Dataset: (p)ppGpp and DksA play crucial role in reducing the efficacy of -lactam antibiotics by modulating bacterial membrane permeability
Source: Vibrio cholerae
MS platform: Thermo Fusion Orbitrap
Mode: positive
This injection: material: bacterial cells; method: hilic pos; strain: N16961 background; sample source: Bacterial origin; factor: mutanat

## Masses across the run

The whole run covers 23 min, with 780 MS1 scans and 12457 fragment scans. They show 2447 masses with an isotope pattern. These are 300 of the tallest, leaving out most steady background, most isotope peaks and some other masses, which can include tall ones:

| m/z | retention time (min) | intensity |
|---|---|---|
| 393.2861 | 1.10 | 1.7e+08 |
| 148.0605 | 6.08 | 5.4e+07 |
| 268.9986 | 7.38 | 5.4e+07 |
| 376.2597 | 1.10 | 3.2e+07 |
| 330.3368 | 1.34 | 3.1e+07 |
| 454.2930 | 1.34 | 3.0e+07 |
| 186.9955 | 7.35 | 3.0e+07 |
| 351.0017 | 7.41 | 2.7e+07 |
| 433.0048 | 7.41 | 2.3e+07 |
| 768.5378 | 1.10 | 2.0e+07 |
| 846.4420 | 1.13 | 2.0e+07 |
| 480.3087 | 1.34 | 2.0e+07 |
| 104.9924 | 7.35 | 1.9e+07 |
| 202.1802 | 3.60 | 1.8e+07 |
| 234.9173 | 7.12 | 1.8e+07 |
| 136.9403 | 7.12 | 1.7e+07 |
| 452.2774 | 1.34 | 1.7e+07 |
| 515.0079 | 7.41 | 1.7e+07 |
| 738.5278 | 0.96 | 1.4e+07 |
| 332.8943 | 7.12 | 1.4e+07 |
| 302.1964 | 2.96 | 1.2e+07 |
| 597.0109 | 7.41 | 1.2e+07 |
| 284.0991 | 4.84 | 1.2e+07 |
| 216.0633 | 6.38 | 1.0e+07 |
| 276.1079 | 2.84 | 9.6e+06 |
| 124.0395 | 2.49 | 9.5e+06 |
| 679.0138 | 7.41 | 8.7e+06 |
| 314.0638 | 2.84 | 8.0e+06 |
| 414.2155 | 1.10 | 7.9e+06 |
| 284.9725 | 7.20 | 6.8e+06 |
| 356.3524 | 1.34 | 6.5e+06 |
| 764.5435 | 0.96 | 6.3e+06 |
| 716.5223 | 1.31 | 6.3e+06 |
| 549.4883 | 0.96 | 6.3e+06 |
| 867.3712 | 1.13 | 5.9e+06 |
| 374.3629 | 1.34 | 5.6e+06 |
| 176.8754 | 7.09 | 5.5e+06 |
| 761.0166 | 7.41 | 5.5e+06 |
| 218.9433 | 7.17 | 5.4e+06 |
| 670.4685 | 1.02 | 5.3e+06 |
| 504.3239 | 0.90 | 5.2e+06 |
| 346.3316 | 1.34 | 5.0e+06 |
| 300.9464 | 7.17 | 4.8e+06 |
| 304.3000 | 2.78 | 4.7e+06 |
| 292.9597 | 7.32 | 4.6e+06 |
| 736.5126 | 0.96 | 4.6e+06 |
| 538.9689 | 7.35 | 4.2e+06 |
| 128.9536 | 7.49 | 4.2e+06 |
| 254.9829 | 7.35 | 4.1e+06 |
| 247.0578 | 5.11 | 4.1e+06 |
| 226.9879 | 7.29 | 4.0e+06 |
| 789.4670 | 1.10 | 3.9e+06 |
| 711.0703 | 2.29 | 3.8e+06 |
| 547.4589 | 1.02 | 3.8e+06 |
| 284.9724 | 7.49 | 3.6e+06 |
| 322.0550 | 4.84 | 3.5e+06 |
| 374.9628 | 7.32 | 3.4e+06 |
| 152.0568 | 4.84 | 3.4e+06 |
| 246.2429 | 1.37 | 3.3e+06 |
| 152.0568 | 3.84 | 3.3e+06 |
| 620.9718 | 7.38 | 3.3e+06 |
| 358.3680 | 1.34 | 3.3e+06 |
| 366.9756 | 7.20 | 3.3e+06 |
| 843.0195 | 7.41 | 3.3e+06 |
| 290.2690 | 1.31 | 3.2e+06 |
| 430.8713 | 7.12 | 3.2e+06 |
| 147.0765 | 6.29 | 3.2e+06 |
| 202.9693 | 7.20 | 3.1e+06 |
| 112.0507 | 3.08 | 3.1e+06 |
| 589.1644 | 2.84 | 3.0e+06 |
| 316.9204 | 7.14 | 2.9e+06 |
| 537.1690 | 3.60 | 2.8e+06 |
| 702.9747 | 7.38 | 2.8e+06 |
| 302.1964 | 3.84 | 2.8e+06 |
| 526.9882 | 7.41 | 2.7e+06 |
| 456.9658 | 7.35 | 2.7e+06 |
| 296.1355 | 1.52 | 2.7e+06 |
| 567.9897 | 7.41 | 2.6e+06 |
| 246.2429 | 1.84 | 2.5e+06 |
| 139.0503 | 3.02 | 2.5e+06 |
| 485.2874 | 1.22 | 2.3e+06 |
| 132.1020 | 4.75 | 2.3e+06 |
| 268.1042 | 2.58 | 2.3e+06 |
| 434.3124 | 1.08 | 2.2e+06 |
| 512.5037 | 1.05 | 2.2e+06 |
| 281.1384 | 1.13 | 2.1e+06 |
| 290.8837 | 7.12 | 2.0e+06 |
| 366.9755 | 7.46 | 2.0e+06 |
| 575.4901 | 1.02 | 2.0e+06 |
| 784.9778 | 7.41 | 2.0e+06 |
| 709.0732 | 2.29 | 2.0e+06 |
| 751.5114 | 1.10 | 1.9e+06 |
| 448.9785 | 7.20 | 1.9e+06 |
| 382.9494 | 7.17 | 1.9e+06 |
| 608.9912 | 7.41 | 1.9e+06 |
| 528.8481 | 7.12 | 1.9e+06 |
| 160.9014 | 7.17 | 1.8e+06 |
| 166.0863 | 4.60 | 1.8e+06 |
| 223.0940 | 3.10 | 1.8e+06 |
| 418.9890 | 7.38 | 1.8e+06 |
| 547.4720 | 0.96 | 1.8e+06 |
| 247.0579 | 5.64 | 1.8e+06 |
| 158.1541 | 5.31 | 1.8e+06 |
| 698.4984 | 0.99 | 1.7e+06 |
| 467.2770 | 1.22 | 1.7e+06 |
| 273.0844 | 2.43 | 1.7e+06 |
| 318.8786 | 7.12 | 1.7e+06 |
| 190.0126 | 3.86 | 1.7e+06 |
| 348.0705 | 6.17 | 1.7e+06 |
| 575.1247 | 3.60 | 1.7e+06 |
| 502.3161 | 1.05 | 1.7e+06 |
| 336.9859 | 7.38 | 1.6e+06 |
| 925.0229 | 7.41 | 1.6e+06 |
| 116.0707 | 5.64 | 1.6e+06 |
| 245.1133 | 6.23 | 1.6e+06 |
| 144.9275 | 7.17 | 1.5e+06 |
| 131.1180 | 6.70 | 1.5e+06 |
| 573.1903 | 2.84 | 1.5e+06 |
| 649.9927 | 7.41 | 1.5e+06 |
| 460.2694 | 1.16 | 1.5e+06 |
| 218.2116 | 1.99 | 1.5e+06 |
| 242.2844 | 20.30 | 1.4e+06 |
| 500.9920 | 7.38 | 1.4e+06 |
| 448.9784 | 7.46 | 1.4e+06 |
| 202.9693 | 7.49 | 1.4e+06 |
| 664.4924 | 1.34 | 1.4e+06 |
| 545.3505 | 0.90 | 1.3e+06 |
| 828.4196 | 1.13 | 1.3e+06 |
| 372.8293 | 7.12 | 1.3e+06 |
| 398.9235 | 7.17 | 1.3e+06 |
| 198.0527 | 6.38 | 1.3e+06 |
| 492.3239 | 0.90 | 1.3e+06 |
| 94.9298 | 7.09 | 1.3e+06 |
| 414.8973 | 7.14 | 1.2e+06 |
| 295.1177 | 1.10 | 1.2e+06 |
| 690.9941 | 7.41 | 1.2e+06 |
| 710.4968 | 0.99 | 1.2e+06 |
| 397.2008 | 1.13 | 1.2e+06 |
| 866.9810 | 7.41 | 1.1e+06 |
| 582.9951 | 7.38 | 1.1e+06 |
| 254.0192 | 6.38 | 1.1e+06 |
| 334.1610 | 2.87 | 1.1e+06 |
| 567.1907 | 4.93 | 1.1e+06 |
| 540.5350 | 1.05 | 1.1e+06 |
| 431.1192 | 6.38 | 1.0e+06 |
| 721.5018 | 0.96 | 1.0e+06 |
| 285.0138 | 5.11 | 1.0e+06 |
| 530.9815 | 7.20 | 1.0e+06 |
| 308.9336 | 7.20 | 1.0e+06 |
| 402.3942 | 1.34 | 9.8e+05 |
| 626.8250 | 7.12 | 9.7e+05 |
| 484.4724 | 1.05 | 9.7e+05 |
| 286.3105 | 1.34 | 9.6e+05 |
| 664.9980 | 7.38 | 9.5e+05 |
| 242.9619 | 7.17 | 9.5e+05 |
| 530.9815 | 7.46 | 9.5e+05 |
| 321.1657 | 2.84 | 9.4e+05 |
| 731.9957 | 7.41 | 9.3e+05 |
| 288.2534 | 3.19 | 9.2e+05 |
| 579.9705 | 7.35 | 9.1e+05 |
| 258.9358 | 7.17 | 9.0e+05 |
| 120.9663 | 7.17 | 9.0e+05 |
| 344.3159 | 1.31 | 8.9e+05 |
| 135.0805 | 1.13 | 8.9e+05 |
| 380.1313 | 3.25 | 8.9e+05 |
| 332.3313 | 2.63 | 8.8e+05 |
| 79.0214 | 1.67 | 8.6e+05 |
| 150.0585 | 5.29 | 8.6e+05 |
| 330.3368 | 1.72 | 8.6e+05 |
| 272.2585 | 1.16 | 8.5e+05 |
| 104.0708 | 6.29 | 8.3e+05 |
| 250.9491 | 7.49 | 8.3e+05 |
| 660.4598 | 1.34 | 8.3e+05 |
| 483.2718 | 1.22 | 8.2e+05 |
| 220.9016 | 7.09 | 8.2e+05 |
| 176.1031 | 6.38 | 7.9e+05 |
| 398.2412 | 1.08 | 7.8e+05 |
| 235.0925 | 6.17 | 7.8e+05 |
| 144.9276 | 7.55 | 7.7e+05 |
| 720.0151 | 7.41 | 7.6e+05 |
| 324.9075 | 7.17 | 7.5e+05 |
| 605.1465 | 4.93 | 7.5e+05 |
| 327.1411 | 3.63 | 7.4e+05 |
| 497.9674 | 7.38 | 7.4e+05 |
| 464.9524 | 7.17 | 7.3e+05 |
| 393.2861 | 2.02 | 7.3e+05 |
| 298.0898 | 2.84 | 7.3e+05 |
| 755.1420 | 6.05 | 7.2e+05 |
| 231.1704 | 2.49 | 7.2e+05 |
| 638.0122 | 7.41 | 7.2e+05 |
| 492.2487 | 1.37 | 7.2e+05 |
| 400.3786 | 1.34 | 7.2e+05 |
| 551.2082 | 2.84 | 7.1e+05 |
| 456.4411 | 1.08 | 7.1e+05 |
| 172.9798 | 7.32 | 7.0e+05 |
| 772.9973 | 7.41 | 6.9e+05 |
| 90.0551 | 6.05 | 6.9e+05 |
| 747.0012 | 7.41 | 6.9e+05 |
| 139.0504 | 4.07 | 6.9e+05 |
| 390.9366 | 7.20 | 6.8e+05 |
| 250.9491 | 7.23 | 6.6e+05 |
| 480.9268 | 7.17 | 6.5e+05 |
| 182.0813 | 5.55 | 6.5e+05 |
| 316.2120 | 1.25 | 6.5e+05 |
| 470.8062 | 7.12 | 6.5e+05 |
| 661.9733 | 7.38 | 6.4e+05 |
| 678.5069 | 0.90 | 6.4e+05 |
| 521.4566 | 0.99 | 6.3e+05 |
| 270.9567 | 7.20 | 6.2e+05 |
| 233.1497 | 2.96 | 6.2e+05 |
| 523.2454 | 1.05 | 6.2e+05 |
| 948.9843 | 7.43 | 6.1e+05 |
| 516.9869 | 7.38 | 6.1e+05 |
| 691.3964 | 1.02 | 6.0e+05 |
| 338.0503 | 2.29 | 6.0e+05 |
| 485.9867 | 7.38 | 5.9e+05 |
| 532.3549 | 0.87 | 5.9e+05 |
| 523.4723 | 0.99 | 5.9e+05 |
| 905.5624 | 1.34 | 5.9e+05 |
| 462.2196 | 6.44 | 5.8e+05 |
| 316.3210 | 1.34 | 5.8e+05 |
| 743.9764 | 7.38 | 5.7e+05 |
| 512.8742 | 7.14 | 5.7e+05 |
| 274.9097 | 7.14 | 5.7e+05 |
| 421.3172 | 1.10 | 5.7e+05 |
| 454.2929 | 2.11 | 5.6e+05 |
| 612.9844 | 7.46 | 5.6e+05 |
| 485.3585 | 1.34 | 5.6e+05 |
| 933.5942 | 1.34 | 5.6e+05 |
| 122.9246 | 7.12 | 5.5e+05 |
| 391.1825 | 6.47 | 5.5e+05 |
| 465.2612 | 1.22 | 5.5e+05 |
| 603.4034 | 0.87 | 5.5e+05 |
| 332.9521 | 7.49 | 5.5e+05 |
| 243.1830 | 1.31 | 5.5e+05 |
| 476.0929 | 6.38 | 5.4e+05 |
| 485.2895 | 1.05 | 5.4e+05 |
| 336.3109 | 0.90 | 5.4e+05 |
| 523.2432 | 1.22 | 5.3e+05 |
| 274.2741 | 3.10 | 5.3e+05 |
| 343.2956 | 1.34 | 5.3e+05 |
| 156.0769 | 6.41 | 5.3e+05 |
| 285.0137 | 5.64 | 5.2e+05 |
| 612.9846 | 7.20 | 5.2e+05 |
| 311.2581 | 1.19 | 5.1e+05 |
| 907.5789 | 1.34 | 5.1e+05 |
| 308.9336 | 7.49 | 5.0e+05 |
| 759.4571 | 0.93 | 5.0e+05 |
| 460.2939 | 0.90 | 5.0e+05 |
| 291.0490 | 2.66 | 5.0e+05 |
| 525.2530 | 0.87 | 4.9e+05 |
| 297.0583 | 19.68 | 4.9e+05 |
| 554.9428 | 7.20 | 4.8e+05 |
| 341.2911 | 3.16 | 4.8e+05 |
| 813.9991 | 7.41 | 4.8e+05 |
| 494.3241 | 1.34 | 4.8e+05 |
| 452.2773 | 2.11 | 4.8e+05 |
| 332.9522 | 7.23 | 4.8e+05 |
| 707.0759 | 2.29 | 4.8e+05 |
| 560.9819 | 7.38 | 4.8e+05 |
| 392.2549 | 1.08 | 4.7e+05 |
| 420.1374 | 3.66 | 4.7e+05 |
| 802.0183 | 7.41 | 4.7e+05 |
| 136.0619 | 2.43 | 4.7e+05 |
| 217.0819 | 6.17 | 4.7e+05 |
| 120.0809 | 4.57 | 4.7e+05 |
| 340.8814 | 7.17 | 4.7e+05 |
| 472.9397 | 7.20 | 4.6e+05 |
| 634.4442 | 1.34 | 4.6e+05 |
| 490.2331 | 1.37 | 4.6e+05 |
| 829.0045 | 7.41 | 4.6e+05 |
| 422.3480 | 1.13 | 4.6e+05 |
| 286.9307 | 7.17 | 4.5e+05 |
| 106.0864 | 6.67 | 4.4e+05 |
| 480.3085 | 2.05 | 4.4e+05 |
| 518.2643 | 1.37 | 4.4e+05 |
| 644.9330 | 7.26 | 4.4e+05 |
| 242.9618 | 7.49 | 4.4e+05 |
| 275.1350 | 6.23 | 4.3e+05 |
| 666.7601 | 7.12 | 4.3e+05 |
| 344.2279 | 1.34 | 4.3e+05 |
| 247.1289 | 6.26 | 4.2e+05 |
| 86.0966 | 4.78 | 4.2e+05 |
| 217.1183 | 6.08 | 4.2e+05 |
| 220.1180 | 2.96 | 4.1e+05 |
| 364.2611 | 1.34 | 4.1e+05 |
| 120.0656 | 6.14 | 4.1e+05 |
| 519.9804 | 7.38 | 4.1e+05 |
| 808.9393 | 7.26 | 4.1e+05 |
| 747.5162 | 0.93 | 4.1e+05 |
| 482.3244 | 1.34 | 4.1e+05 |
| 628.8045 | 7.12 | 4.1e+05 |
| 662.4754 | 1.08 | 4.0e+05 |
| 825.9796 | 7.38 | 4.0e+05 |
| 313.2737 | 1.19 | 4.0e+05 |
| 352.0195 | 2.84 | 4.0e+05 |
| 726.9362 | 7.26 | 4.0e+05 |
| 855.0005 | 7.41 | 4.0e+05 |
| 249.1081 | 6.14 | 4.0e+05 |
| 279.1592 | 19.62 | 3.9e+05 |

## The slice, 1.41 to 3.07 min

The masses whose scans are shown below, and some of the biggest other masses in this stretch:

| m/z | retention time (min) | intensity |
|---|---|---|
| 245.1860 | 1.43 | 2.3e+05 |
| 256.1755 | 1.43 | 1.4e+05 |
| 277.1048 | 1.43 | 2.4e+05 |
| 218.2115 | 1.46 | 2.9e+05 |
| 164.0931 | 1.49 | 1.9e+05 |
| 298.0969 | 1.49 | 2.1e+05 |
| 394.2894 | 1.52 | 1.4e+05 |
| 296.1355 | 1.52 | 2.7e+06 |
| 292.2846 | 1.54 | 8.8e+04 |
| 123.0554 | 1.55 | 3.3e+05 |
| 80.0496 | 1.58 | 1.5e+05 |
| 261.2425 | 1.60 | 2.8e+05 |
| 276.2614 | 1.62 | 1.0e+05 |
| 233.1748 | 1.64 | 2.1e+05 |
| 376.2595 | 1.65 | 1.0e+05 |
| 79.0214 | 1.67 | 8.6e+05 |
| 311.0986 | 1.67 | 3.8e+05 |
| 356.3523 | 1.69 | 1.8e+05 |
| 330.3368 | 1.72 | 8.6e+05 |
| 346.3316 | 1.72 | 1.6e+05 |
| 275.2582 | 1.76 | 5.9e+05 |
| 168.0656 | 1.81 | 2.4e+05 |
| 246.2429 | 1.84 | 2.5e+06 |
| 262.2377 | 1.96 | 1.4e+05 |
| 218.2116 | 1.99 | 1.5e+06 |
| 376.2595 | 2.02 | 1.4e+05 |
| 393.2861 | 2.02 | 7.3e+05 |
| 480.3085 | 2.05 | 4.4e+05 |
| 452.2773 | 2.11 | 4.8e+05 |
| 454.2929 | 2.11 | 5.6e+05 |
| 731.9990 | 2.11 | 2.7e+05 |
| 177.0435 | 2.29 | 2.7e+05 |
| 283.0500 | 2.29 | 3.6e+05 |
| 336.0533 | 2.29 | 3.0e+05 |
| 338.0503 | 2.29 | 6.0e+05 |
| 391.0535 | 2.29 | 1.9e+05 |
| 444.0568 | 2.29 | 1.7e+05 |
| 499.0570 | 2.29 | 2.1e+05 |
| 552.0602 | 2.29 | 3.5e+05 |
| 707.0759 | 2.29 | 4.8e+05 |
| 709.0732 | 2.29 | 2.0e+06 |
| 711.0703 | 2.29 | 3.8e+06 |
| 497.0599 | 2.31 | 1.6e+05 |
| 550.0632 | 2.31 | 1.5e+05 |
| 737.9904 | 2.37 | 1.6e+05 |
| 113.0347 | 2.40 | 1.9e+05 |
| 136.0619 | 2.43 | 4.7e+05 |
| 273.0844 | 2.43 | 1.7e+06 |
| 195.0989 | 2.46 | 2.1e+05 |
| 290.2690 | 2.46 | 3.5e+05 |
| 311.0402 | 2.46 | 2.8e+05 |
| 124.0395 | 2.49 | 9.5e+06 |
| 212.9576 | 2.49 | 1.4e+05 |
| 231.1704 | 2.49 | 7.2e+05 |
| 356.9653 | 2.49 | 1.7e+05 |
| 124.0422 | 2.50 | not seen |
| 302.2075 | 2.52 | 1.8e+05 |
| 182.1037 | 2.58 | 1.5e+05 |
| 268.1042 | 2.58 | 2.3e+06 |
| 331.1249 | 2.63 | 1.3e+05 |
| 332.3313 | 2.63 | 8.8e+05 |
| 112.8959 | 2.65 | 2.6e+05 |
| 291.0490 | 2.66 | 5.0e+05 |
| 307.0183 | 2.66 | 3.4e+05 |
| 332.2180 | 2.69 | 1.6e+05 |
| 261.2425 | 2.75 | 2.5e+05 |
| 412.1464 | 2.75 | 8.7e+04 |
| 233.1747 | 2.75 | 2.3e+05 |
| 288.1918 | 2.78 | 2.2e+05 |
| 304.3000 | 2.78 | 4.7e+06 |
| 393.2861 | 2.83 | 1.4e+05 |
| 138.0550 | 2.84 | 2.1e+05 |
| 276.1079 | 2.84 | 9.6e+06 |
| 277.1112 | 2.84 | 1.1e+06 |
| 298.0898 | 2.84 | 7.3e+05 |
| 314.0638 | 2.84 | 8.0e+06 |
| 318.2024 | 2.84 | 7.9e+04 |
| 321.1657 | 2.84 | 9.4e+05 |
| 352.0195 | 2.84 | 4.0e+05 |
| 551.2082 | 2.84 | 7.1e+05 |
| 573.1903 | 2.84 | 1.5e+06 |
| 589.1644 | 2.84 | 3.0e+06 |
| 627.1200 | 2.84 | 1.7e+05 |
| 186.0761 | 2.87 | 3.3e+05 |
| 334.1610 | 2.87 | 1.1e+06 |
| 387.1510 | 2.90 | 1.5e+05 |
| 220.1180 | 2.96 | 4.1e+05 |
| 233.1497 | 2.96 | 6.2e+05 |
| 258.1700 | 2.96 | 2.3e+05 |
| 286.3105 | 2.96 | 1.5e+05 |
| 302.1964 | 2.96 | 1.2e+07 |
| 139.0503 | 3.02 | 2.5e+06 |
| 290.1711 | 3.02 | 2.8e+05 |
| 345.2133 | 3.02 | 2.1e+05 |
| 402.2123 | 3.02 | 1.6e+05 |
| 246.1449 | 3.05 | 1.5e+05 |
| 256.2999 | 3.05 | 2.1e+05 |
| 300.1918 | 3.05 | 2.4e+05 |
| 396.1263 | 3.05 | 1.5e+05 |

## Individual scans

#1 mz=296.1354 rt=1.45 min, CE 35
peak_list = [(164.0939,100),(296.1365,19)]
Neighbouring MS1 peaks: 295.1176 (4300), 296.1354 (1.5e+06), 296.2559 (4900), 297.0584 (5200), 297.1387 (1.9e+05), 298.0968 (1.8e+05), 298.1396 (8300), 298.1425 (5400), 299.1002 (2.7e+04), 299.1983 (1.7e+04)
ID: C12H18N5O4+; most likely C12H17N5O4 as [M+H]+. No structure assigned. A better scan would help confirm this. (p = 0.71).
Fragment ions: 296.1365: C12H18N5O4+ precursor; 164.0939: C7H10N5+
Possible structures for C12H17N5O4 [M+H]+ (probability): N6,N6-Dimethyladenosine, CN(C)c1ncnc2c1ncn2C1OC(CO)C(O)C1O: 0.35; n6-ethyladenosine, CCNc1ncnc2c1ncn2C1OC(CO)C(O)C1O: 0.04; something else: 0.61

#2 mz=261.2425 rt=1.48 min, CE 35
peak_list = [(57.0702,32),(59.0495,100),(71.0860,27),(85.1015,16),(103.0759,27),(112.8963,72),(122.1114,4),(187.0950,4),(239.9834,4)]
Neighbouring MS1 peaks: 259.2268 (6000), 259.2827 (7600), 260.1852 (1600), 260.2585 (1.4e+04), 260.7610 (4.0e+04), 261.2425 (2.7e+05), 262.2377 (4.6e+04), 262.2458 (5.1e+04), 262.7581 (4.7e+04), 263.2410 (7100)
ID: C15H33O3+; most likely C15H32O3 as [M+H]+. No structure assigned. (p = 0.97). Likely class: Organooxygen compounds.
Fragment ions: 103.0759: C5H11O2+; 85.1015: C6H13+; 71.0860: C5H11+; 59.0495: C3H7O+; 57.0702: C4H9+
Possible structures for C15H32O3 [M+H]+ (probability): 1-[2-(2-methoxyethoxy)ethoxy]decane, CCCCCCCCCCOCCOCCOC: 0.45; something else: 0.55

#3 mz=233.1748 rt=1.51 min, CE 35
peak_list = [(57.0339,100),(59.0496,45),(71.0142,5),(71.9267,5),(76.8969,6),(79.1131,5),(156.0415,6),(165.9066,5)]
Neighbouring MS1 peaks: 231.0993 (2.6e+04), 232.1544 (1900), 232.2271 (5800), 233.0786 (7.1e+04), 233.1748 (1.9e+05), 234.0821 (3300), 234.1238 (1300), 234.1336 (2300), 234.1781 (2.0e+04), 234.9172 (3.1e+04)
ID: The ion is C12H25O4+. (p = 0.91).
Fragment ions: 59.0496: C3H7O+; 57.0339: C3H5O+
Possible structures (probability): Tetrapropylene glycol, CC(O)COC(C)COC(C)COC(C)CO as [M+H-H2O]+: 0.06; 3-[3-(3-prop-2-enoxypropoxy)propoxy]propan-1-ol, C=CCOCCCOCCCOCCCO as [M+H]+: 0.05; CC=COC(C)COCC(C)OCC(C)O as [M+H]+ (in silico): 0.03; something else: 0.86

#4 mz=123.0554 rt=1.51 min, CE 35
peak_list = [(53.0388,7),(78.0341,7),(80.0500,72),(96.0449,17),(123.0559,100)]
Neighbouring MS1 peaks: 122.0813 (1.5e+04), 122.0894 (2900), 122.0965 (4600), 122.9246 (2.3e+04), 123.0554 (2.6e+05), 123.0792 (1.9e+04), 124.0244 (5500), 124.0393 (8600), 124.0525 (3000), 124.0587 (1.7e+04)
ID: Putatively Nicotinamide (C6H6N2O, [M+H]+): NC(=O)c1cccnc1.
Fragment ions: 123.0559: C6H7N2O+ precursor; 96.0449: C5H6NO+ (loss of HCN); 80.0500: C5H6N+ (loss of HNCO); 78.0341: C5H4N+ (loss of CH3NO); 53.0388: C4H5+ (loss of C2H2N2O)

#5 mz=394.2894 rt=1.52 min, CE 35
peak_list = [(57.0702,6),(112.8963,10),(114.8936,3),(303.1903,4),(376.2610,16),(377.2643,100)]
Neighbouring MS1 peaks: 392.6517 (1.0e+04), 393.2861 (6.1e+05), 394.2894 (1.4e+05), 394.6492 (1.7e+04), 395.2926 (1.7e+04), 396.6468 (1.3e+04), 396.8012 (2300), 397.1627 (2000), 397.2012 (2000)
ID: Tentative composition C21H37N4O3+. The selected precursor is its M+1 isotope peak.

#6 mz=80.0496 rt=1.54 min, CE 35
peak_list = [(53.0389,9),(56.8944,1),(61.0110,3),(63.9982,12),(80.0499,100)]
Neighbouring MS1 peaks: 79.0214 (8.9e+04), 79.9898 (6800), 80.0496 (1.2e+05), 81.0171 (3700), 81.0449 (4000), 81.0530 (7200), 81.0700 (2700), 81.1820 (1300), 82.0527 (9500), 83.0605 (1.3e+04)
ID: Tentative composition C5H6N+. May be an in-source fragment.

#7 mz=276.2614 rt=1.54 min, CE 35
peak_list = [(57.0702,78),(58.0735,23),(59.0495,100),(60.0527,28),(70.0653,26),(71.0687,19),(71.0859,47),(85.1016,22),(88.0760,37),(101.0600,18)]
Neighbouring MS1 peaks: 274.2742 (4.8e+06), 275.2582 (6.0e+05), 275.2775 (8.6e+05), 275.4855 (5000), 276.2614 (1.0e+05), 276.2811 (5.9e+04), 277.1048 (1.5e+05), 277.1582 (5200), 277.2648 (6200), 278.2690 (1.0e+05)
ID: Formula: undetermined. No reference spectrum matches.

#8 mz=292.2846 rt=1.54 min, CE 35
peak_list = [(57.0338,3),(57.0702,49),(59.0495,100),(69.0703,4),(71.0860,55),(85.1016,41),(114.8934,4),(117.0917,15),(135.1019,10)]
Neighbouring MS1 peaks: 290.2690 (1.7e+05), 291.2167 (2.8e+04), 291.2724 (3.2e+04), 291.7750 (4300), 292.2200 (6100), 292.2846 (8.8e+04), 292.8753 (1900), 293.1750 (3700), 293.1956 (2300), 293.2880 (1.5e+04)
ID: C16H38NO3+; most likely C16H34O3 as [M+NH4]+. No structure assigned. (p = 0.95).
Fragment ions: 135.1019: C6H15O3+; 117.0917: C6H13O2+; 85.1016: C6H13+; 71.0860: C5H11+; 59.0495: C3H7O+; 57.0702: C4H9+

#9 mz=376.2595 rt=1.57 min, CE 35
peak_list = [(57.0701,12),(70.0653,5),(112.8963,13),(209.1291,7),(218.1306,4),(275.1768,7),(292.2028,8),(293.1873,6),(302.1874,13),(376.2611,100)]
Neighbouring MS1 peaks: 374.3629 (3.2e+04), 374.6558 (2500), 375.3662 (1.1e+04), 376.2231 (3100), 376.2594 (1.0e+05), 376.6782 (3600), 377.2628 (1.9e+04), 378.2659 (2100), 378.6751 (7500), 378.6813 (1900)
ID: C21H34N3O3+; most likely C21H33N3O3 as [M+H]+. No structure assigned. (p = 0.91).
Fragment ions: 376.2611: C21H34N3O3+ precursor; 302.1874: C17H24N3O2+ (loss of C4H10O); 293.1873: C16H25N2O3+ (loss of C5H9N); 292.2028: C16H26N3O2+ (loss of C5H8O); 275.1768: C16H23N2O2+; 218.1306: C12H16N3O+; 209.1291: C11H17N2O2+; 70.0653: C4H8N+; 57.0701: C4H9+
Possible structures for C21H33N3O3 [M+H]+ (probability): CC(C)(C)C(=O)Nc1cc(NC(=O)C(C)(C)C)cc(NC(=O)C(C)(C)C)c1: 0.55; CC(C)CC(=O)Nc1cc(NC(=O)C(C)(C)C)cc(NC(=O)C(C)(C)C)c1: 0.03; CC(C)(C)C(=O)Nc1ccc(NC(=O)C(C)(C)C)c(NC(=O)C(C)(C)C)c1: 0.03; something else: 0.39

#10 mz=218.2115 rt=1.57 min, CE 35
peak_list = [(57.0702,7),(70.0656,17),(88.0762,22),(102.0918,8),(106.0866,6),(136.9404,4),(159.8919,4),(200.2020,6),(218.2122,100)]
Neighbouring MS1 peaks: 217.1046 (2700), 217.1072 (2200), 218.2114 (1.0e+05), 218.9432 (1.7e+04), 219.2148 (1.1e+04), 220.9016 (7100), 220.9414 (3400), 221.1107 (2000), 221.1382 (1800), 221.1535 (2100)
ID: Tentatively 2-[2-hydroxyethyl(octyl)amino]ethanol, CCCCCCCCN(CCO)CCO (C12H27NO2, [M+H]+). (p = 0.58). Likely class: Organonitrogen compounds.
Fragment ions: 218.2122: C12H28NO2+ precursor; 200.2020: C12H26NO+ (loss of H2O); 106.0866: C4H12NO2+; 102.0918: C5H12NO+; 88.0762: C4H10NO+; 70.0656: C4H8N+; 57.0702: C4H9+
Possible structures (probability): 2-[2-hydroxyethyl(octyl)amino]ethanol, CCCCCCCCN(CCO)CCO as [M+H]+: 0.58; Dodecanoic acid, CCCCCCCCCCCC(=O)O as [M+NH4]+: 0.07; something else: 0.35

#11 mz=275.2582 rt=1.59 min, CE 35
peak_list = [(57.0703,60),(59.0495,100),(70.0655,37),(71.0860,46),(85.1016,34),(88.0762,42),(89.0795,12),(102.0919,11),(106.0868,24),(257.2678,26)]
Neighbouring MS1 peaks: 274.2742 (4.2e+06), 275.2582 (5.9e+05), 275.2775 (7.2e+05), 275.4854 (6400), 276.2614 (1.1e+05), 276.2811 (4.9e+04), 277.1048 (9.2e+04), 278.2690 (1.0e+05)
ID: Formula: undetermined. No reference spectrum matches. The spectrum may be mixed.

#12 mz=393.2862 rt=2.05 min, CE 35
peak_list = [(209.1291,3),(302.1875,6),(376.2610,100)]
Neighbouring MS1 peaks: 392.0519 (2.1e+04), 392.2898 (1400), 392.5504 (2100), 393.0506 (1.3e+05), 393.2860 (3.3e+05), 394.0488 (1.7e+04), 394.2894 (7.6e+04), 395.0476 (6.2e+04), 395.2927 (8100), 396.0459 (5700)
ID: Tentatively CC(C)(C)C(=O)Nc1cc(NC(=O)C(C)(C)C)cc(NC(=O)C(C)(C)C)c1 (C21H33N3O3, [M+NH4]+). (p = 0.66). Likely class: Benzene and substituted derivatives.
Fragment ions: 376.2610: C21H34N3O3+ (loss of NH3)
Possible structures for C21H33N3O3 [M+NH4]+ (probability): CC(C)(C)C(=O)Nc1cc(NC(=O)C(C)(C)C)cc(NC(=O)C(C)(C)C)c1: 0.66; N-[3,5-bis(2-methylbutanoylamino)phenyl]-2-methylbutanamide, CCC(C)C(=O)Nc1cc(NC(=O)C(C)CC)cc(NC(=O)C(C)CC)c1: 0.05; something else: 0.29

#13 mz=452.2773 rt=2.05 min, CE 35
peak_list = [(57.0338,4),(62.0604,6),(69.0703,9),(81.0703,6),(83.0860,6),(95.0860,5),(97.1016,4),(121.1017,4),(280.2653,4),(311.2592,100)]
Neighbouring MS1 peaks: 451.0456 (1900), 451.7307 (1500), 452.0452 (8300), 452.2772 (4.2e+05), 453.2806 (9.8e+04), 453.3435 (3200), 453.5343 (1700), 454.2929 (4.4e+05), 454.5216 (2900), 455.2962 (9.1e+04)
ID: Fragments are those of a lysophosphatidylethanolamine. Mass fits LPE 16:1, C21H42NO7P, as [M+H]+. Double-bond position and branching are not determined.
Fragment ions: 311.2592: C19H35O3+; 280.2653: C18H34NO+; 121.1017: C9H13+; 97.1016: C7H13+; 95.0860: C7H11+; 83.0860: C6H11+; 81.0703: C6H9+; 69.0703: C5H9+; 62.0604: C2H8NO+

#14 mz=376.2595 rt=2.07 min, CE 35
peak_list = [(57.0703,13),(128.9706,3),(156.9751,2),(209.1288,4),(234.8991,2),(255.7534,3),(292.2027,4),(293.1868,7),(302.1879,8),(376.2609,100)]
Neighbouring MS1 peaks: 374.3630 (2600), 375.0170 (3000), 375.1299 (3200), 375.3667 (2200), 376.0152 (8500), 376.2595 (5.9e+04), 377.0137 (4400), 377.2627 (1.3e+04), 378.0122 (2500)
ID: Appears at about the same time as scan 12, and the two masses fit one molecule, C21H33N3O3, as [M+NH4]+ there and [M+H]+ here. That would make the ion C21H34N3O3+.
Fragment ions: 376.2609: C21H34N3O3+ precursor; 302.1879: C17H24N3O2+ (loss of C4H10O); 293.1868: C16H25N2O3+ (loss of C5H9N); 292.2027: C16H26N3O2+ (loss of C5H8O); 209.1288: C11H17N2O2+; 57.0703: C4H9+

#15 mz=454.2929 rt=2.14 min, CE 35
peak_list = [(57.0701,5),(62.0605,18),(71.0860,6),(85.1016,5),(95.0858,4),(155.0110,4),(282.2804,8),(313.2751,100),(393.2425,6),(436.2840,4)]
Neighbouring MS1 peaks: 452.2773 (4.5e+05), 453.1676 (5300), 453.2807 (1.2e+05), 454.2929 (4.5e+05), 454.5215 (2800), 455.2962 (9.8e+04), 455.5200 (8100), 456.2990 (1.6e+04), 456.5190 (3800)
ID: lysophosphatidylethanolamine; LPE 16:0; C21H44NO7P; [M+H]+. The spectrum gives chain length, not branching or attachment site.
Fragment ions: 436.2840: C21H43NO6P+ (loss of H2O); 393.2425: C19H38O6P+ (loss of C2H7NO); 313.2751: C19H37O3+; 282.2804: C18H36NO+; 155.0110: C3H8O5P+; 95.0858: C7H11+; 85.1016: C6H13+; 71.0860: C5H11+; 62.0605: C2H8NO+; 57.0701: C4H9+

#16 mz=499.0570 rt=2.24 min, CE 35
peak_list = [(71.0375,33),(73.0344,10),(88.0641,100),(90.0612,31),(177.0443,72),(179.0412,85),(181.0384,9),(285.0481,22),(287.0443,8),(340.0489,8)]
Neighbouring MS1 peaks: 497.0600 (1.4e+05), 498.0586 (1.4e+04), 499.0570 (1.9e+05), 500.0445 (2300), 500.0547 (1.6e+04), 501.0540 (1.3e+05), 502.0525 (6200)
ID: Formula: undetermined. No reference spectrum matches.

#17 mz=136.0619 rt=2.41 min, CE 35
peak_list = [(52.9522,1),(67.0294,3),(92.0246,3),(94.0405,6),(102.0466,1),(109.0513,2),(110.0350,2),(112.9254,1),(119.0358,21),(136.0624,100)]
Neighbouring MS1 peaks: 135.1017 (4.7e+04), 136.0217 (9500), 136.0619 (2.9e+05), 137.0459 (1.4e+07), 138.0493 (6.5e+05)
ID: Neutral formula C5H5N5 ([M+H]+); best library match Adenine, SMILES Nc1ncnc2nc[nH]c12.
Fragment ions: 136.0624: C5H6N5+ precursor; 119.0358: C5H3N4+ (loss of NH3); 109.0513: C4H5N4+ (loss of HCN); 94.0405: C4H4N3+ (loss of CH2N2); 92.0246: C4H2N3+ (loss of CH4N2); 67.0294: C3H3N2+ (loss of C2H3N3)

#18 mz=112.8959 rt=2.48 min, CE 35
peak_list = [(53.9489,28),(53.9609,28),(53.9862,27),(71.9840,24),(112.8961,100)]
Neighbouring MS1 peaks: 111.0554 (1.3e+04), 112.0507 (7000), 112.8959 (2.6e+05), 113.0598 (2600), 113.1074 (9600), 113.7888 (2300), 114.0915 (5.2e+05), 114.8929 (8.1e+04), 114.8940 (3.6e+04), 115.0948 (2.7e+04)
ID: Reads as inorganic or metal-containing ion. (p = 0.65)

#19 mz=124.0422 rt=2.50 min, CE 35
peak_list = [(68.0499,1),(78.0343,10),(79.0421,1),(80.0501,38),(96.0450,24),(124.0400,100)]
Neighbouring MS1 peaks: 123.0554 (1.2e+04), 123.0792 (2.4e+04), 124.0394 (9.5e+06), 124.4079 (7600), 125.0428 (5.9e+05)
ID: C6H6NO2+; most likely C6H5NO2 as [M+H]+. No structure assigned. (p = 0.83).
Fragment ions: 124.0400: C6H6NO2+ precursor; 96.0450: C5H6NO+ (loss of CO); 80.0501: C5H6N+ (loss of CO2); 78.0343: C5H4N+ (loss of CH2O2)
Possible structures for C6H5NO2 [M+H]+ (probability): nicotinic acid, O=C(O)c1cccnc1: 0.49; Isonicotinic acid, O=C(O)c1ccncc1: 0.08; something else: 0.43

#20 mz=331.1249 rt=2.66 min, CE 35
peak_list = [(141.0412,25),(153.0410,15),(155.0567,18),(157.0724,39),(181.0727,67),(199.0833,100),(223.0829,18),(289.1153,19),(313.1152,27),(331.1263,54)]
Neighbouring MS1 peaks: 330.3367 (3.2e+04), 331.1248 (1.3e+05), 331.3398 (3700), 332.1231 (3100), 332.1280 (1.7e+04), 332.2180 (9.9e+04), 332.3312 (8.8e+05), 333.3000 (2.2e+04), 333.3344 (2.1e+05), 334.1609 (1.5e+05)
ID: C12H19N4O7+; most likely C12H18N4O7 as [M+H]+. No structure assigned. (p = 0.95).
Fragment ions: 331.1263: C12H19N4O7+ precursor; 313.1152: C12H17N4O6+ (loss of H2O); 289.1153: C10H17N4O6+ (loss of C2H2O); 199.0833: C7H11N4O3+; 181.0727: C7H9N4O2+; 157.0724: C5H9N4O2+; 141.0412: C4H5N4O2+

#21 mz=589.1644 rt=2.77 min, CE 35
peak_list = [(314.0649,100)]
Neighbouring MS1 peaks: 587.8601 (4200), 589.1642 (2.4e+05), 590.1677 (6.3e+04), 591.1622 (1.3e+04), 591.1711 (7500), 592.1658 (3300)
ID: The ion is C22H34KN2O14+. This ion alone may not settle the call. (p = 0.92).
Fragment ions: 314.0649: C11H17KNO7+

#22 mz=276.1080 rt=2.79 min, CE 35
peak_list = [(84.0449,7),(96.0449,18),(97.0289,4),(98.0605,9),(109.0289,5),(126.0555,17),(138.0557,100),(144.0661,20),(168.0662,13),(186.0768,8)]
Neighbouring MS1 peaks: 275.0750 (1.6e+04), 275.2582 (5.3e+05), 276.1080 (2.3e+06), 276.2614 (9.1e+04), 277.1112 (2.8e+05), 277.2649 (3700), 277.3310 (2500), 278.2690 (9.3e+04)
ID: The ion is C11H18NO7+. (p = 1.00). Likely class: Organooxygen compounds.
Fragment ions: 186.0768: C8H12NO4+ (loss of C3H6O3); 168.0662: C8H10NO3+; 144.0661: C6H10NO3+; 138.0557: C7H8NO2+; 126.0555: C6H8NO2+; 109.0289: C6H5O2+; 98.0605: C5H8NO+; 97.0289: C5H5O2+; 96.0449: C5H6NO+; 84.0449: C4H6NO+

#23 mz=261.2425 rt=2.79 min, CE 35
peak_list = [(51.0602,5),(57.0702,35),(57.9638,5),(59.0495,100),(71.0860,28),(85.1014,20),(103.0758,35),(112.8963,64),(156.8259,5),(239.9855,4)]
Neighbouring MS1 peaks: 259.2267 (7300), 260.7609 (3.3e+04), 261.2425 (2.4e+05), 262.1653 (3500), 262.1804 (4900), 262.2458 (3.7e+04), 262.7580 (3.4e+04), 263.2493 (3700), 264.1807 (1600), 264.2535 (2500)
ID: C15H33O3+; most likely C15H32O3 as [M+H]+. No structure assigned. (p = 0.97).
Fragment ions: 103.0758: C5H11O2+; 85.1014: C6H13+; 71.0860: C5H11+; 59.0495: C3H7O+; 57.0702: C4H9+
Possible structures for C15H32O3 [M+H]+ (probability): 1-[2-(2-methoxyethoxy)ethoxy]decane, CCCCCCCCCCOCCOCCOC: 0.45; something else: 0.55

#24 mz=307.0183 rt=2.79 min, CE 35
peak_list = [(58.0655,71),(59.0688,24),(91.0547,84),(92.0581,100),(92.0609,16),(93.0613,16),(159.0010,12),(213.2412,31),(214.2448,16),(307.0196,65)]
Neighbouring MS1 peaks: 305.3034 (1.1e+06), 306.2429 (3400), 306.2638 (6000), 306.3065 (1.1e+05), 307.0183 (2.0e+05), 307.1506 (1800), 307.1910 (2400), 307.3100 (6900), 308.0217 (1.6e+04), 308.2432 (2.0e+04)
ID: Formula candidates: C11H12N2NaO3S2+, score 0.09. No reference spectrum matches.

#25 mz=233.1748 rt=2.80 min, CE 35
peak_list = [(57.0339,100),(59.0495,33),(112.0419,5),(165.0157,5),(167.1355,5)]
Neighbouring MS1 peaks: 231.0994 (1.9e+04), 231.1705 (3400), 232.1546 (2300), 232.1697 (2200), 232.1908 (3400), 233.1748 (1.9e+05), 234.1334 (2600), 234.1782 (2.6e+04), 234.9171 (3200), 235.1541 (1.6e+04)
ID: The ion is C12H25O4+. (p = 0.98).
Fragment ions: 59.0495: C3H7O+; 57.0339: C3H5O+
Possible structures (probability): CC=COC(C)COCC(C)OCC(C)O as [M+H]+ (in silico): 0.07; Tetrapropylene glycol, CC(O)COC(C)COC(C)COC(C)CO as [M+H-H2O]+: 0.05; CC=COCC(C)OCC(C)OCC(C)O as [M+H]+: 0.05; something else: 0.83

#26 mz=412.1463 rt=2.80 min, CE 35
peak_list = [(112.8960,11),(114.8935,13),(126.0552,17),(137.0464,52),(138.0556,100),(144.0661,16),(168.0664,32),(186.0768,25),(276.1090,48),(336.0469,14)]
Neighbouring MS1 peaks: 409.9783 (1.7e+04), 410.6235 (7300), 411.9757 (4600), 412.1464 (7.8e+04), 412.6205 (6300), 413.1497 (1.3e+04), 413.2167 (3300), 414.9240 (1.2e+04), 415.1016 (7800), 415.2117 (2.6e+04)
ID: Formula: undetermined. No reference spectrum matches.

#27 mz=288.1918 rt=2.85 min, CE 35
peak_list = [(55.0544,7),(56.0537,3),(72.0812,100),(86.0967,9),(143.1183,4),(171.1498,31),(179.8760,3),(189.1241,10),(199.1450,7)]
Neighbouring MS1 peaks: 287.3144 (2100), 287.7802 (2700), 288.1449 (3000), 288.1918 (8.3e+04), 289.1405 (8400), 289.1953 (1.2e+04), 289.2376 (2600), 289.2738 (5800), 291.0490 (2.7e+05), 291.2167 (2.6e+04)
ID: C13H26N3O4+; most likely C13H25N3O4 as [M+H]+. No structure assigned. (p = 0.99).
Fragment ions: 199.1450: C10H19N2O2+ (loss of C3H7NO2); 189.1241: C8H17N2O3+ (loss of C5H9NO); 171.1498: C9H19N2O+; 86.0967: C5H12N+; 72.0812: C4H10N+; 55.0544: C4H7+
Possible structures for C13H25N3O4 [M+H]+ (probability): Val-Val-Ala, CC(NC(=O)C(NC(=O)C(N)C(C)C)C(C)C)C(=O)O: 0.27; Val-Ala-Val, CC(NC(=O)C(N)C(C)C)C(=O)NC(C(=O)O)C(C)C: 0.07; something else: 0.66

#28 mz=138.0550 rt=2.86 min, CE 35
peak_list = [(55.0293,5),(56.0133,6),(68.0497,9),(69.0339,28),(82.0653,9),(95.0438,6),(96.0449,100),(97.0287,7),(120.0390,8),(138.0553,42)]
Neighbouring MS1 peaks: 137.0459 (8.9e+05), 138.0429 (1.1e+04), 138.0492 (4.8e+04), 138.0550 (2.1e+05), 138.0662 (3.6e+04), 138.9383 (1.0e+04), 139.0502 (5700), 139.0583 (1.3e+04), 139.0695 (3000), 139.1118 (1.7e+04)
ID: Elutes with scan 22, whose fragments include this mass, so it may be a piece formed before the scan. Without that clue: The ion is C7H8NO2+. May be an in-source fragment. (p = 1.00).
Fragment ions: 138.0553: C7H8NO2+ precursor; 97.0287: C5H5O2+ (loss of C2H3N); 96.0449: C5H6NO+ (loss of C2H2O); 82.0653: C5H8N+ (loss of C2O2); 69.0339: C4H5O+ (loss of C3H3NO); 68.0497: C4H6N+ (loss of C3H2O2); 56.0133: C2H2NO+ (loss of C5H6O)

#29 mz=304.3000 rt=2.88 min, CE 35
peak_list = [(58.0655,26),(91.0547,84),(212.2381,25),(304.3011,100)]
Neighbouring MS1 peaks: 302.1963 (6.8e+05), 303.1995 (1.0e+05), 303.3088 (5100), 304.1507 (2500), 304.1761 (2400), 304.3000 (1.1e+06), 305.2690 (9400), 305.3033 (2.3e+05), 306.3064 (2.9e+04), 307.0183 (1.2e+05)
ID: [M]+ of C21H38N: Benzododecinium, CCCCCCCCCCCC[N+](C)(C)Cc1ccccc1, or an isomer much like it. (p = 0.97). Likely class: Benzene and substituted derivatives.
Fragment ions: 304.3011: C21H38N+ precursor; 212.2381: C14H30N+ (loss of C7H8); 91.0547: C7H7+; 58.0655: C3H8N+

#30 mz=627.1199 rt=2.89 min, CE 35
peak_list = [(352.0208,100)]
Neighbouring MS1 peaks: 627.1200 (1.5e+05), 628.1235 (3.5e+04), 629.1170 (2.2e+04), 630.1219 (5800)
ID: Formula candidates: C18H33N2O18P2+, score 0.15. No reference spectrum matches.

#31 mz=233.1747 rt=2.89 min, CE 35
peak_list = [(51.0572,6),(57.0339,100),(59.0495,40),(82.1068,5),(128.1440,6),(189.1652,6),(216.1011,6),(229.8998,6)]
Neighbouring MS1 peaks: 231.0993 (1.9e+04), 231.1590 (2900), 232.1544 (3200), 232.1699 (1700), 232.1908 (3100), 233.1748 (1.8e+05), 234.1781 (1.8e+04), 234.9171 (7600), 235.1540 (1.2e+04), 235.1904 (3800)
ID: The ion is C12H25O4+. (p = 0.91).
Fragment ions: 59.0495: C3H7O+; 57.0339: C3H5O+
Possible structures (probability): Tetrapropylene glycol, CC(O)COC(C)COC(C)COC(C)CO as [M+H-H2O]+: 0.05; 3-[3-(3-prop-2-enoxypropoxy)propoxy]propan-1-ol, C=CCOCCCOCCCOCCCO as [M+H]+: 0.04; CC=COC(C)COCC(C)OCC(C)O as [M+H]+ (in silico): 0.03; something else: 0.88

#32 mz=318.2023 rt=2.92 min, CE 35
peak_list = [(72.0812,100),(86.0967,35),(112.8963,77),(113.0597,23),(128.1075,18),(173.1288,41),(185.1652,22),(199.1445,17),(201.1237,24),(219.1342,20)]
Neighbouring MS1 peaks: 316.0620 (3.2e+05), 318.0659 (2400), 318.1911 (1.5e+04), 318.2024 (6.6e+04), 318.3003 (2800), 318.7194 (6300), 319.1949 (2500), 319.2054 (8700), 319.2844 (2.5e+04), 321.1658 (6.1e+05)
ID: C14H28N3O5+; most likely C14H27N3O5 as [M+H]+. No structure assigned. (p = 0.98).
Fragment ions: 219.1342: C9H19N2O4+ (loss of C5H9NO); 201.1237: C9H17N2O3+; 199.1445: C10H19N2O2+; 185.1652: C10H21N2O+; 173.1288: C8H17N2O2+; 128.1075: C7H14NO+; 113.0597: C6H9O2+; 86.0967: C5H12N+; 72.0812: C4H10N+

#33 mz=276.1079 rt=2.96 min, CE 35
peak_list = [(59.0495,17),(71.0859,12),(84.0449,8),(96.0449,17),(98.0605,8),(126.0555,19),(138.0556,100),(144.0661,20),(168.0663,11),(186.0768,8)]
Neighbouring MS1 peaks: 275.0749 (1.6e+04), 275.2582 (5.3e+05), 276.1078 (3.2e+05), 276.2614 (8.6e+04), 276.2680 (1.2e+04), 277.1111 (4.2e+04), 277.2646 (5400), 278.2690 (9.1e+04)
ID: The ion is C11H18NO7+. (p = 1.00).
Fragment ions: 186.0768: C8H12NO4+ (loss of C3H6O3); 168.0663: C8H10NO3+; 144.0661: C6H10NO3+; 138.0556: C7H8NO2+; 126.0555: C6H8NO2+; 98.0605: C5H8NO+; 96.0449: C5H6NO+; 84.0449: C4H6NO+; 71.0859: C5H11+; 59.0495: C3H7O+

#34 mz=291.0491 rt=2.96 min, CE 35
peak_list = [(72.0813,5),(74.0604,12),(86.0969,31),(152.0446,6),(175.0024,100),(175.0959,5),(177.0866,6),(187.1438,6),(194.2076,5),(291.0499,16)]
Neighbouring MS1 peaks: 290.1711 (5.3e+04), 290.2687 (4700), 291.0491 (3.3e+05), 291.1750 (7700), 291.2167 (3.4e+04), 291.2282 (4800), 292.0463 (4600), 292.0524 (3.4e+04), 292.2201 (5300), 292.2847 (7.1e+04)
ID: Formula candidates: C8H12N4O6P+, score 0.66. The first would be C8H11N4O6P as [M+H]+. If C8H12N4O6P+: assigned ions: 86.0969 C5H12N+, 74.0604 C3H8NO+, 72.0813 C4H10N+. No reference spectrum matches.

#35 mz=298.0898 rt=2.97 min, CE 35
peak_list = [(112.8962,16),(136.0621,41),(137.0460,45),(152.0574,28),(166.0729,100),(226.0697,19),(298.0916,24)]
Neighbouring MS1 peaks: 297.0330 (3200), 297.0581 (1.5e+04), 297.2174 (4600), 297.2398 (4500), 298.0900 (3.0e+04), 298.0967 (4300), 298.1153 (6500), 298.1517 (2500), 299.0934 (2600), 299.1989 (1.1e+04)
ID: Appears at about the same time as scan 22, and together they fit one molecule, C11H17NO7, as [M+H]+ there and [M+Na]+ here. The ion is then C11H17NNaO7+.

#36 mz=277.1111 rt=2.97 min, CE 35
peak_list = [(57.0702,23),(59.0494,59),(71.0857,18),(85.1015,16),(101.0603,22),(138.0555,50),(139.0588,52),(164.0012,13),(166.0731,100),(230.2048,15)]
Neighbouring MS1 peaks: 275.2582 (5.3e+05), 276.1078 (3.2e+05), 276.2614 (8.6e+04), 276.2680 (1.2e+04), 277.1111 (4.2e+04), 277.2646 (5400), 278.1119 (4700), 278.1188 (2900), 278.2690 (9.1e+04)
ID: The ion is C11H18NO7+. The selected precursor is its M+1 isotope peak.

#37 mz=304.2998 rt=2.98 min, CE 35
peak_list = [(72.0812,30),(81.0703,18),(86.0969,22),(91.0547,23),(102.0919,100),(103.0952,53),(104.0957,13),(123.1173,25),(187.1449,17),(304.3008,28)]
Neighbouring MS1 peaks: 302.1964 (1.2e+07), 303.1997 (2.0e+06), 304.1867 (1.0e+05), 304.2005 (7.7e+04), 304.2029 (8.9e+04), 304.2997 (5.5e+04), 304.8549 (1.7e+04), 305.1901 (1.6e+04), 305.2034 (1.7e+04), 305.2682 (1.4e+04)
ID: Tentative composition C21H38N+. The spectrum may be mixed.

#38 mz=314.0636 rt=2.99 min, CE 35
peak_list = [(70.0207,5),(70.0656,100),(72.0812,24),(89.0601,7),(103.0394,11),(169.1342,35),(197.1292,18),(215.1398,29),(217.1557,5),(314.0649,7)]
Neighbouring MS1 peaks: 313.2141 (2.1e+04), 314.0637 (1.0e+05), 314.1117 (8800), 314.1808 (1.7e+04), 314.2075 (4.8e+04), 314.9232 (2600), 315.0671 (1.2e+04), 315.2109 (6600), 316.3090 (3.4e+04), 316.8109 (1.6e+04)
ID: This mass peaks at the same time as that of scan 22, and together they fit one molecule, C11H17NO7, as [M+H]+ there and [M+K]+ here. The ion is then C11H17KNO7+.
Fragment ions: 314.0649: C11H17KNO7+ precursor; 103.0394: C4H7O3+; 89.0601: C4H9O2+; 72.0812: C4H10N+; 70.0656: C4H8N+

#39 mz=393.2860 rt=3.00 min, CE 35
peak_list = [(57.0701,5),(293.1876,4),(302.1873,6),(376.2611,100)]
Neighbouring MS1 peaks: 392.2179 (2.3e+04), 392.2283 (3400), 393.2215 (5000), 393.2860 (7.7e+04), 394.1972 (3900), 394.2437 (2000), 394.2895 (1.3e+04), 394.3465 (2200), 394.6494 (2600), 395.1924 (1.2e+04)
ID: Tentatively CC(C)(C)C(=O)Nc1cc(NC(=O)C(C)(C)C)cc(NC(=O)C(C)(C)C)c1 (C21H33N3O3, [M+NH4]+). (p = 0.64).
Fragment ions: 376.2611: C21H34N3O3+ (loss of NH3); 57.0701: C4H9+
Possible structures for C21H33N3O3 [M+NH4]+ (probability): CC(C)(C)C(=O)Nc1cc(NC(=O)C(C)(C)C)cc(NC(=O)C(C)(C)C)c1: 0.64; N-[3,5-bis(2-methylbutanoylamino)phenyl]-2-methylbutanamide, CCC(C)C(=O)Nc1cc(NC(=O)C(C)CC)cc(NC(=O)C(C)CC)c1: 0.05; something else: 0.31

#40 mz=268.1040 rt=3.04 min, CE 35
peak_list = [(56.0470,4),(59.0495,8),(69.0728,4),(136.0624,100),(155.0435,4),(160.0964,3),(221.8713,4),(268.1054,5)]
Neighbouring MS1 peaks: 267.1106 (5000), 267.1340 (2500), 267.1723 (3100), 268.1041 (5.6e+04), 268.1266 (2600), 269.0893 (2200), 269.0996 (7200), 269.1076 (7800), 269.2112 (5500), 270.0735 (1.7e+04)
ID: Tentative composition C10H14N5O4+. (p = 0.73).
Fragment ions: 268.1054: C10H14N5O4+ precursor; 136.0624: C5H6N5+; 59.0495: C3H7O+
Possible structures for C10H13N5O4 [M+H]+ (probability): 2-(hydroxymethyl)-5-(2-imino-1H-purin-9-yl)oxolane-3,4-diol, N=c1nc2c(c[nH]1)ncn2C1OC(CO)C(O)C1O: 0.14; Adenosine, Nc1ncnc2c1ncn2C1OC(CO)C(O)C1O: 0.06; something else: 0.80

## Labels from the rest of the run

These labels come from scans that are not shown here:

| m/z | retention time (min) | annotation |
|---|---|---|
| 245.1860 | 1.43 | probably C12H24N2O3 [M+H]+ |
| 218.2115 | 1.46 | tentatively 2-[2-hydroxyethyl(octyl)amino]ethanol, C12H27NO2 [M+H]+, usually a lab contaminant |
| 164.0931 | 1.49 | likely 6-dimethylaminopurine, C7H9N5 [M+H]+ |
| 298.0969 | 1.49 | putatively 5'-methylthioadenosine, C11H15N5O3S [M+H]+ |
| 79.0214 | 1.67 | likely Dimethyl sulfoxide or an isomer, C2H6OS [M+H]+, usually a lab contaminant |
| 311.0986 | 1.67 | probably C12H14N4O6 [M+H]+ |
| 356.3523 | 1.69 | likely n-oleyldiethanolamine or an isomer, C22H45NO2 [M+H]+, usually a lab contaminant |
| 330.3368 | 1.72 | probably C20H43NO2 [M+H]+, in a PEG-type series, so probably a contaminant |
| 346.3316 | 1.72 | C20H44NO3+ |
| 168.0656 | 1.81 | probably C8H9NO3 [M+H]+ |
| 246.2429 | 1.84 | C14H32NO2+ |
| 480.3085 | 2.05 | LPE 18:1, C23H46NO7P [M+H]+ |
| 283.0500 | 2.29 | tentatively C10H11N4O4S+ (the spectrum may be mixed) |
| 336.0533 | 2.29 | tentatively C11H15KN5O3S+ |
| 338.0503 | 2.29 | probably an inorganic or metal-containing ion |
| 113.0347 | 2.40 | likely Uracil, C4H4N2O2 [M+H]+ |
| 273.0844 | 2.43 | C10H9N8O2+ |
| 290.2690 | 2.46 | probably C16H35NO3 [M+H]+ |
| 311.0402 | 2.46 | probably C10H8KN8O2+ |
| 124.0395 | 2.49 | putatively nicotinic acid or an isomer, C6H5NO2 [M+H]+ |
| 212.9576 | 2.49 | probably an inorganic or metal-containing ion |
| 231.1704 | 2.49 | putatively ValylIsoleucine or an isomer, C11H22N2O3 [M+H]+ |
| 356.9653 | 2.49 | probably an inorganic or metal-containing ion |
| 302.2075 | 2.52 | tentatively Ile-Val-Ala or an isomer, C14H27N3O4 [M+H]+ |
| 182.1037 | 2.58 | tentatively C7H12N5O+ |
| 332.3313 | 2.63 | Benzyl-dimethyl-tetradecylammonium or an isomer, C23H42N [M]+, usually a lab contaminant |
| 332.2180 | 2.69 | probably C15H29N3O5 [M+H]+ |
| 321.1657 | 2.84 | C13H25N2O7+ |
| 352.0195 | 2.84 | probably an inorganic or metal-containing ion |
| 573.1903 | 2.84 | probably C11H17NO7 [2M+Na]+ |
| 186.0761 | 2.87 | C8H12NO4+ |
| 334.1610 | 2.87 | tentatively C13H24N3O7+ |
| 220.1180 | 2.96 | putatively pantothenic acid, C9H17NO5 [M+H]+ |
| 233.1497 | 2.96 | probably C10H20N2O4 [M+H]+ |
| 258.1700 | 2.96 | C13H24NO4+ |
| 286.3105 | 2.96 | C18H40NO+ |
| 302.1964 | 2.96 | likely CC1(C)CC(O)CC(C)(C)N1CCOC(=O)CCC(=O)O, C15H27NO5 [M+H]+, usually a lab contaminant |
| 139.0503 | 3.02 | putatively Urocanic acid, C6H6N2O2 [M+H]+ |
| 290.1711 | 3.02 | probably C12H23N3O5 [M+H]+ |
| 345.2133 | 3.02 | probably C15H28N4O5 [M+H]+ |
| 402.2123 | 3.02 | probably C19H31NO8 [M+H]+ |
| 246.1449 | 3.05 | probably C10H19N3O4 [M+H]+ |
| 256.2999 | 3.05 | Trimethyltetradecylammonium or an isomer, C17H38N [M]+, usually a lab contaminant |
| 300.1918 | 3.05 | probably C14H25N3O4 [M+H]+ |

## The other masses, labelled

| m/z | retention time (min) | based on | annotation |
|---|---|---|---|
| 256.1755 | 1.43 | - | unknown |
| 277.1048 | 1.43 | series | probably an ethoxylated polymer, one of a series with steps of C2H4O |
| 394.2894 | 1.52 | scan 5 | perhaps an isotope peak of C21H37N4O3+ |
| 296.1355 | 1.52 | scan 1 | probably C12H17N5O4 [M+H]+ |
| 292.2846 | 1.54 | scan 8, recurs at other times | probably C16H34O3 [M+NH4]+ (perhaps background, or a peak's tail) |
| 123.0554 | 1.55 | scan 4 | putatively Nicotinamide, C6H6N2O [M+H]+ |
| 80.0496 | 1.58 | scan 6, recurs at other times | tentatively C5H6N+ (perhaps background, or a peak's tail) |
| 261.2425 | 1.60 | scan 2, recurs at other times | probably C15H32O3 [M+H]+ (perhaps background, or a peak's tail) |
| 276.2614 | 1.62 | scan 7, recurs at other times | unknown (perhaps background, or a peak's tail) |
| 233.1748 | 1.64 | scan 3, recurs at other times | C12H25O4+ (perhaps background, or a peak's tail) |
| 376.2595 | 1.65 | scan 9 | probably C21H33N3O3 [M+H]+ |
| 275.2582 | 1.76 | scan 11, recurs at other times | unknown (perhaps background, or a peak's tail) |
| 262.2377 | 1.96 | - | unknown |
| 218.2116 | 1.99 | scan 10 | tentatively 2-[2-hydroxyethyl(octyl)amino]ethanol, C12H27NO2 [M+H]+, usually a lab contaminant |
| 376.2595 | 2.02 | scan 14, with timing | probably [M+H]+ of the molecule that gives 393.2861 (C21H33N3O3), usually a lab contaminant |
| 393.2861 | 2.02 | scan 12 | tentatively CC(C)(C)C(=O)Nc1cc(NC(=O)C(C)(C)C)cc(NC(=O)C(C)(C)C)c1, C21H33N3O3 [M+NH4]+, usually a lab contaminant |
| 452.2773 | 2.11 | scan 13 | LPE 16:1, C21H42NO7P [M+H]+ |
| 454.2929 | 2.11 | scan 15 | LPE 16:0, C21H44NO7P [M+H]+ |
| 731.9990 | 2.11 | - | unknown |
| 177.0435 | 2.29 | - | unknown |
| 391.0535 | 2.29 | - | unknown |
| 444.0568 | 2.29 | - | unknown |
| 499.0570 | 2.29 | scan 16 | unknown |
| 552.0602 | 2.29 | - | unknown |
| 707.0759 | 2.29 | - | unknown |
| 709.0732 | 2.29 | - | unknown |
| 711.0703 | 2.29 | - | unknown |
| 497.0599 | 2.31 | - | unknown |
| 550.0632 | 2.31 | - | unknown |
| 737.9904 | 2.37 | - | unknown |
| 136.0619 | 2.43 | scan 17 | putatively Adenine, C5H5N5 [M+H]+ |
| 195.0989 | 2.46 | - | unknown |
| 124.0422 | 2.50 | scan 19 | probably C6H5NO2 [M+H]+ (not in the survey scan, so doubtful) |
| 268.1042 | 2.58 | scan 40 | tentatively C10H14N5O4+ |
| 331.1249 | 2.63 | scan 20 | probably C12H18N4O7 [M+H]+ |
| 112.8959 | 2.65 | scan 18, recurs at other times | probably an inorganic or metal-containing ion (perhaps background, or a peak's tail) |
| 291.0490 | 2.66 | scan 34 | unknown |
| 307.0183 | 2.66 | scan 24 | unknown |
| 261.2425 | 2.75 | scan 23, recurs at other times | probably C15H32O3 [M+H]+ (perhaps background, or a peak's tail) |
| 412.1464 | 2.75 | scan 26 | unknown |
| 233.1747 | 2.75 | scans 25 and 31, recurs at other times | C12H25O4+ (perhaps background, or a peak's tail) |
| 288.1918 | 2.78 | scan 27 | probably C13H25N3O4 [M+H]+ |
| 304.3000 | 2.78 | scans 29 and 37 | Benzododecinium or an isomer, C21H38N [M]+, usually a lab contaminant |
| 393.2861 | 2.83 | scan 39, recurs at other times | tentatively CC(C)(C)C(=O)Nc1cc(NC(=O)C(C)(C)C)cc(NC(=O)C(C)(C)C)c1, C21H33N3O3 [M+NH4]+, usually a lab contaminant (perhaps background, or a peak's tail) |
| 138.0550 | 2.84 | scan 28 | C7H8NO2+ |
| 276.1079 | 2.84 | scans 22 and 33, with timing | probably [M+H]+ of the molecule that gives 573.1903 (C11H17NO7) |
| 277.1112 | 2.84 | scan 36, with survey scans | probably an isotope peak of 276.1079 |
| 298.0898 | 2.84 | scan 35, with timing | probably [M+Na]+ of the molecule that gives 573.1903 (C11H17NO7) |
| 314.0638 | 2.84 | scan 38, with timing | probably [M+K]+ of the molecule that gives 573.1903 (C11H17NO7) |
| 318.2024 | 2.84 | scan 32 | probably C14H27N3O5 [M+H]+ |
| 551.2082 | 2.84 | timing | probably [2M+H]+ of the molecule that gives 573.1903 (C11H17NO7) |
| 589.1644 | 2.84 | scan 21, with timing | probably [2M+K]+ of the molecule that gives 573.1903 (C11H17NO7) |
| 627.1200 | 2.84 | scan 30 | unknown |
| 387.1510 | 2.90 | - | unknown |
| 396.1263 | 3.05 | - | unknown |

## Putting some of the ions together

- At 2.02 min, 2 masses probably come from one molecule, tentatively CC(C)(C)C(=O)Nc1cc(NC(=O)C(C)(C)C)cc(NC(=O)C(C)(C)C)c1 (C21H33N3O3), usually a lab contaminant: 393.2861 [M+NH4]+ and 376.2595 [M+H]+.
- At 2.84 min, 6 masses probably come from one molecule, C11H17NO7: 573.1903 [2M+Na]+, 276.1079 [M+H]+, 298.0898 [M+Na]+, 314.0638 [M+K]+, 551.2082 [2M+H]+ and 589.1644 [2M+K]+.